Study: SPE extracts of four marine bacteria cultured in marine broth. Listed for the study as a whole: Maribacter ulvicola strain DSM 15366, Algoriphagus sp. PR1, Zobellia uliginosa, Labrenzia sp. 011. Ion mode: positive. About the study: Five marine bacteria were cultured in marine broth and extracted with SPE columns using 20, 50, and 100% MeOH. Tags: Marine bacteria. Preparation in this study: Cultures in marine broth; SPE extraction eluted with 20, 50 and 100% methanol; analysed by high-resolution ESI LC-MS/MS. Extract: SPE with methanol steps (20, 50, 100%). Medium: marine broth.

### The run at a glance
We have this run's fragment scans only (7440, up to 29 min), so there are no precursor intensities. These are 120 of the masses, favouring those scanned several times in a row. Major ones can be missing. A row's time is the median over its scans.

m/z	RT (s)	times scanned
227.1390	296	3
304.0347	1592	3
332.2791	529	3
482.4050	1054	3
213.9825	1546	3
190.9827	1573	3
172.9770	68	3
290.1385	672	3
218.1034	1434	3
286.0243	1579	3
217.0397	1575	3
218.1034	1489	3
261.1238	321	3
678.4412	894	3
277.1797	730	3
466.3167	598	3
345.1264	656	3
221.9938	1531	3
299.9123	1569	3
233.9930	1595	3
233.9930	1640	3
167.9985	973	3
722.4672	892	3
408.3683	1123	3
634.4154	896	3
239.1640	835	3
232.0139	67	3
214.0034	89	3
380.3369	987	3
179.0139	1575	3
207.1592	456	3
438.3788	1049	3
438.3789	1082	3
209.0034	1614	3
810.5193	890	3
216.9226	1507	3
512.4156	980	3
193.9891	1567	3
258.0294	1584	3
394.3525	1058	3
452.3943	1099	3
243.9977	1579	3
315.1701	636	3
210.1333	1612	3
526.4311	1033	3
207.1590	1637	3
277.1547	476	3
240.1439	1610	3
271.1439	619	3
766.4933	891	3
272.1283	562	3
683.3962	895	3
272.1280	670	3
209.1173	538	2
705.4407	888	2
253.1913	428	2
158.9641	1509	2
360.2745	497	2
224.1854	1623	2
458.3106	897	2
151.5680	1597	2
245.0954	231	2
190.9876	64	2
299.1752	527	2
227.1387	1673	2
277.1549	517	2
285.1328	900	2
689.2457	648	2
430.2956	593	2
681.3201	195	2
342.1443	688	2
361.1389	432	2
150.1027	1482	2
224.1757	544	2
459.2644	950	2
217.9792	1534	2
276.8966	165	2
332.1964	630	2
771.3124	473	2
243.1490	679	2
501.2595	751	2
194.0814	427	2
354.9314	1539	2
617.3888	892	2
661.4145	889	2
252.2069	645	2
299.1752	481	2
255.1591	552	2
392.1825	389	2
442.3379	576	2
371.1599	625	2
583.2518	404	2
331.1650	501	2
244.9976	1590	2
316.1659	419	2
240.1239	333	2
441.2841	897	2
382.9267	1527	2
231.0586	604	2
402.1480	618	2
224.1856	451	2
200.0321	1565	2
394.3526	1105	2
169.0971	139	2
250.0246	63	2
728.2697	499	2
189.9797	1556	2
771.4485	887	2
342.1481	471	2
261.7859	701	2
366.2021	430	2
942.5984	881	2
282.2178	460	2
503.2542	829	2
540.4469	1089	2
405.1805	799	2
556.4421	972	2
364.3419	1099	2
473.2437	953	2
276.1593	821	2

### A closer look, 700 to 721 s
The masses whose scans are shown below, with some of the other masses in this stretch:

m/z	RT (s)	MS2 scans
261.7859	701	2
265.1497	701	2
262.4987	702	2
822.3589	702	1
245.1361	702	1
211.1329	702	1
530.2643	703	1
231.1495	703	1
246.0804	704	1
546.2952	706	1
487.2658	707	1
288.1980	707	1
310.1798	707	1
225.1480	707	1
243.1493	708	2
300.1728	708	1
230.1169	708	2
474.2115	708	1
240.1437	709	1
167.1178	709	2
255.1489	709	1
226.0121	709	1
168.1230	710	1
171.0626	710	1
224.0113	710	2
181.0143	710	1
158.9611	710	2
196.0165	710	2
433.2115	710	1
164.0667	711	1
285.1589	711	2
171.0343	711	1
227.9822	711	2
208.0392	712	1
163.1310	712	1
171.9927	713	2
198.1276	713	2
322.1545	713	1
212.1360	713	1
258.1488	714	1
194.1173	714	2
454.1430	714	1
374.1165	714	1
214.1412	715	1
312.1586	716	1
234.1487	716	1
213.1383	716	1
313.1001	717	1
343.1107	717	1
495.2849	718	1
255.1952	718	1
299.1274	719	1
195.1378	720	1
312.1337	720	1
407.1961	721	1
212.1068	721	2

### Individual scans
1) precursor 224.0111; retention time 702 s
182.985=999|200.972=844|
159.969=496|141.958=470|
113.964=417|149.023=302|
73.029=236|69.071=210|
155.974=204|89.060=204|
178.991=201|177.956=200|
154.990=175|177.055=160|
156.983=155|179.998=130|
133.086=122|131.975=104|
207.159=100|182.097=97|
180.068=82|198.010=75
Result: Likely inorganic or metal-containing ion.

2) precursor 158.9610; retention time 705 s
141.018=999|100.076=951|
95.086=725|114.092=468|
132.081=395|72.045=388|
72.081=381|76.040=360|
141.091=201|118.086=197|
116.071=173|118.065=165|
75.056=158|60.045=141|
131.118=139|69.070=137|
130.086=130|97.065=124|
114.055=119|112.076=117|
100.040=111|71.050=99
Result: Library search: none. No formula scored well.

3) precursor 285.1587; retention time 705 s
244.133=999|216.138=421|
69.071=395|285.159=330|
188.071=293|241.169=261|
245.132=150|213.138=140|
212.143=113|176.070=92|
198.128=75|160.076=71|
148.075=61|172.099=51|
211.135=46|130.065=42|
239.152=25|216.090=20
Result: Best ion formula, uncertain: C17H21N2O2+.

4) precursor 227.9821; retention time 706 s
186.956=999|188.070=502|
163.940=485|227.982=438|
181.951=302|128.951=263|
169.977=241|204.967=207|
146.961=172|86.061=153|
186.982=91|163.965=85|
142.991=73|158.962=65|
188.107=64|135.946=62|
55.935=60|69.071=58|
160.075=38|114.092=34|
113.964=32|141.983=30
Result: Likely inorganic or metal-containing ion.

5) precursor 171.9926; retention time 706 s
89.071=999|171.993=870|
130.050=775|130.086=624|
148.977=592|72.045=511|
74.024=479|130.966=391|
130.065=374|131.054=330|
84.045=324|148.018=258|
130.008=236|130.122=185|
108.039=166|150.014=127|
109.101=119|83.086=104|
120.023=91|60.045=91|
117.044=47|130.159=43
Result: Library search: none. No formula scored well. Low-mass fragments fit 74.024 C2H4NO2+.

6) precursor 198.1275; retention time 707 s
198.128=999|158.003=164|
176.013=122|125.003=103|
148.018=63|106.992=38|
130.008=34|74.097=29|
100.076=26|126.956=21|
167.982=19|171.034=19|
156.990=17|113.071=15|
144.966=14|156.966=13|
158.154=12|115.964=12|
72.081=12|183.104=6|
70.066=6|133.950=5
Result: Ion formula C14H16N+; adduct and structure open. Another ion of the same compound would help confirm this.

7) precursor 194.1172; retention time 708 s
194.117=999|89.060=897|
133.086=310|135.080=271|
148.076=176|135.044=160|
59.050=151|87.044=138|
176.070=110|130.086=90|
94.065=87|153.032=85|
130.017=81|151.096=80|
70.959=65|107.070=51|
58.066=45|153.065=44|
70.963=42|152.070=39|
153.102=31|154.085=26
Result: Ion C11H16NO2+, likely [M+H]+ of C11H15NO2; structure open.

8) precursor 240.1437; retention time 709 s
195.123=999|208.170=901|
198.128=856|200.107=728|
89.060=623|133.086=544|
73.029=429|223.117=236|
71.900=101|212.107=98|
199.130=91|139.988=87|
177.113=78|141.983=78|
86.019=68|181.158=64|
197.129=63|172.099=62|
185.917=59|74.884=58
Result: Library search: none. No formula scored well. Neutral losses: NH3 to 223.117, CH3NO to 195.123. Low-mass fragments fit 133.086 C6H13O3+, 89.060 C4H9O2+. Possible markers: 133.086 (polyethylene glycol unit), 89.060 (polyethylene glycol unit).

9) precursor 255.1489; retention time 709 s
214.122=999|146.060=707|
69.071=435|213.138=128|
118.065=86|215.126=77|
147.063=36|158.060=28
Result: Best ion formula, uncertain: C16H19N2O+. Likely class: Indoles and derivatives.

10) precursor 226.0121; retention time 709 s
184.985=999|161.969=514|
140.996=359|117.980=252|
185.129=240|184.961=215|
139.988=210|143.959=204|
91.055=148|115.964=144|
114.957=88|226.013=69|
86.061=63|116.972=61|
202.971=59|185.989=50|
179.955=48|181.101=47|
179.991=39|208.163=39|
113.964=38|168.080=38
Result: Likely inorganic or metal-containing ion.

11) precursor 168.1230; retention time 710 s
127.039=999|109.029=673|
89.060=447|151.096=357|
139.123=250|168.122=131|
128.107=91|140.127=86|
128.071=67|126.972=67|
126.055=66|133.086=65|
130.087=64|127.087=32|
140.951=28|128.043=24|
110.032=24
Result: Ion C6H18NO4+, likely [M+NH4]+ of C6H14O4; structure open. Much of the strong signal is not assigned to this ion.

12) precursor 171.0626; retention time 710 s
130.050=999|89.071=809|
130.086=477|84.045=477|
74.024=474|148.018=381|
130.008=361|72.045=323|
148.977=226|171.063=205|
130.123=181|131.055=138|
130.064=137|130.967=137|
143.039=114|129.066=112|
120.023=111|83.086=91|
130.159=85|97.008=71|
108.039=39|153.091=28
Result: Best ion formula, uncertain: C6H12NaO4+. The call may need more than this one scan. Much of the strong signal is not assigned to this ion.

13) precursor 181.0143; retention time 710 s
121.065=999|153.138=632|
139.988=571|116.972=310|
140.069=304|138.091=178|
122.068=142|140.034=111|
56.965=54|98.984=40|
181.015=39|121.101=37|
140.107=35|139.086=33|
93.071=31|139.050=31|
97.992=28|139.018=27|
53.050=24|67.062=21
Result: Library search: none. No formula scored well.

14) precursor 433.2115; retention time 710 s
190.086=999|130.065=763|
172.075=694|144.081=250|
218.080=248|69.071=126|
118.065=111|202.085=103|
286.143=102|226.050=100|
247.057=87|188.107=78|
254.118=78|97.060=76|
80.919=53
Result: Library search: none. Tentative formulas, best first: C26H29N2O4+, score 0.48; C18H33N4O6S+, score 0.08. Low-mass fragments fit 144.081 C10H10N+, 130.065 C9H8N+, 118.065 C8H8N+, 69.071 C5H9+. Possible markers: 130.065 (indole methylene).

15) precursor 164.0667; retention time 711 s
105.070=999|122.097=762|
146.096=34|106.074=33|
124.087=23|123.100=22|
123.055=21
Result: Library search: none. No formula scored well. Low-mass fragments fit 105.070 C8H9+.

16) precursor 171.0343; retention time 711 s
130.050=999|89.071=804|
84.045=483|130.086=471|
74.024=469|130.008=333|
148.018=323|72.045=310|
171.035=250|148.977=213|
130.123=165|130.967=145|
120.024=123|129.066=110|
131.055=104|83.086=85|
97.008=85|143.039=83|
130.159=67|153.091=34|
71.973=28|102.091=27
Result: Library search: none. No formula scored well. Low-mass fragments fit 84.045 C4H6NO+. Possible markers: 84.045 (glutamate or glutamine fragment).

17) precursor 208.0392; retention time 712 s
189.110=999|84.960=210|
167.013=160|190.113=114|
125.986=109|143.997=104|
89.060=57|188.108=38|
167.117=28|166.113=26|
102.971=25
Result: Reads as calcium adduct ion (CaC7H10N3O2+).

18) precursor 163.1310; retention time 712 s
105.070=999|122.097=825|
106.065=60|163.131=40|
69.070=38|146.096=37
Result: Ion C11H16N+, likely [M+H]+ of C11H15N; structure open. The selected precursor is its M+1 isotope peak.

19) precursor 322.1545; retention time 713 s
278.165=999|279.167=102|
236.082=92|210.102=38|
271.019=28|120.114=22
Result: Best ion formula, uncertain: C19H20N3O2+.

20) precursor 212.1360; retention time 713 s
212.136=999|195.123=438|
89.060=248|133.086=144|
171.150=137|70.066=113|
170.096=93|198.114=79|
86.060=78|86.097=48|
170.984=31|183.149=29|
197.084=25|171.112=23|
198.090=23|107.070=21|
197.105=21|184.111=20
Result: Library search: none. No formula scored well. Low-mass fragments fit 89.060 C4H9O2+, 86.097 C5H12N+, 86.060 C4H8NO+, 70.066 C4H8N+. Possible markers: 89.060 (polyethylene glycol unit), 70.066 (proline immonium).

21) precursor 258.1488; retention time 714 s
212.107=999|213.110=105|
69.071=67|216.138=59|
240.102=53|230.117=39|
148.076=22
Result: Ion C16H20NO2+, likely [M+H]+ of C16H19NO2; structure open. Likely class: Indoles and derivatives.

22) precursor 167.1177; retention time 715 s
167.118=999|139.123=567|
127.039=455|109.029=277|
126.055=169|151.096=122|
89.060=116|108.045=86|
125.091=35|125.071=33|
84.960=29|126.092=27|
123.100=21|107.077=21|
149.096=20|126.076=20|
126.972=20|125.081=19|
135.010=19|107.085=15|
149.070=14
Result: Best ion formula, uncertain: C9H15N2O+. The call may need more than this one scan.

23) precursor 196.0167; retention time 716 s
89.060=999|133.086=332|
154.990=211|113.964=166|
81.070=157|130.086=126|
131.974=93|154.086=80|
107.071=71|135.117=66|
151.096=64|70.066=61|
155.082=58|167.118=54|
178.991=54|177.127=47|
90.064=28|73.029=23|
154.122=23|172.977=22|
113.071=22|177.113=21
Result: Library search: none. No formula scored well.

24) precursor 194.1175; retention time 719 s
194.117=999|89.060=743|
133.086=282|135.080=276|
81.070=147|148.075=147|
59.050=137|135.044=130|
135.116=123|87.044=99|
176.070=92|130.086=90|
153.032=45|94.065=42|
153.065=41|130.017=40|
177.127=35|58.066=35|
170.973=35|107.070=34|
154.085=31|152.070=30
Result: Ion formula C11H16NO2+; adduct and structure open.

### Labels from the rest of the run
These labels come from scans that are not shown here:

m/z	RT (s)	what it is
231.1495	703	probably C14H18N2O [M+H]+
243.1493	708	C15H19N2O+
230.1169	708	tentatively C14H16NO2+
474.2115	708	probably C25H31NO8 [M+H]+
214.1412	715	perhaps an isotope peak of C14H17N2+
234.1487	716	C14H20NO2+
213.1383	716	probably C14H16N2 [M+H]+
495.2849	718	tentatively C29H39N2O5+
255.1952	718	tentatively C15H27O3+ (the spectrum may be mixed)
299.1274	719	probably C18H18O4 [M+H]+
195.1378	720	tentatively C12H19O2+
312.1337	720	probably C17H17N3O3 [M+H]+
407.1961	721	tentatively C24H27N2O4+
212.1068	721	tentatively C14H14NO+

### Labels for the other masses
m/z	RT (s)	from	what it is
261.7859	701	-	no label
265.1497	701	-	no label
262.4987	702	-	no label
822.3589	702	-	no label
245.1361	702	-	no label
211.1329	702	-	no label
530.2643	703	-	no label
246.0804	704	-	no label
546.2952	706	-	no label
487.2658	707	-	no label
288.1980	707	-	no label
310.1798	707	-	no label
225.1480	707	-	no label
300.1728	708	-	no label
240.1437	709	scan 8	no label
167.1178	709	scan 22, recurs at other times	tentatively C9H15N2O+ (perhaps background, or a peak's tail)
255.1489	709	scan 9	tentatively C16H19N2O+
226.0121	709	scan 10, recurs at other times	probably an inorganic or metal-containing ion (perhaps background, or a peak's tail)
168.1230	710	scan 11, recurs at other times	probably C6H14O4 [M+NH4]+ (the spectrum may be mixed) (perhaps background, or a peak's tail)
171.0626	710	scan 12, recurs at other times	tentatively C6H12NaO4+ (the spectrum may be mixed) (perhaps background, or a peak's tail)
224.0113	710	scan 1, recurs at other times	probably an inorganic or metal-containing ion (perhaps background, or a peak's tail)
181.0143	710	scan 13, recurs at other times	no label (perhaps background, or a peak's tail)
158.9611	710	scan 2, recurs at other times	no label (perhaps background, or a peak's tail)
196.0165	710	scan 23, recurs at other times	no label (perhaps background, or a peak's tail)
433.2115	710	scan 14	no label
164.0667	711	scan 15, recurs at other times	no label (perhaps background, or a peak's tail)
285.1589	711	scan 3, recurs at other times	tentatively C17H21N2O2+ (perhaps background, or a peak's tail)
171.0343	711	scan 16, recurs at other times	no label (perhaps background, or a peak's tail)
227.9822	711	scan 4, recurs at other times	probably an inorganic or metal-containing ion (perhaps background, or a peak's tail)
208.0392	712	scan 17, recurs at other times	probably a calcium adduct ion (perhaps background, or a peak's tail)
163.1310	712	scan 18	perhaps an isotope peak of C11H16N+
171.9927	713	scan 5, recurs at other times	no label (perhaps background, or a peak's tail)
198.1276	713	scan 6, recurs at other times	probably C14H16N+ (perhaps background, or a peak's tail)
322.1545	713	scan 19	tentatively C19H20N3O2+
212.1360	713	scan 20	no label
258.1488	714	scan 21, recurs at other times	probably C16H19NO2 [M+H]+ (perhaps background, or a peak's tail)
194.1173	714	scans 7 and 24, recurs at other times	probably C11H15NO2 [M+H]+ (perhaps background, or a peak's tail)
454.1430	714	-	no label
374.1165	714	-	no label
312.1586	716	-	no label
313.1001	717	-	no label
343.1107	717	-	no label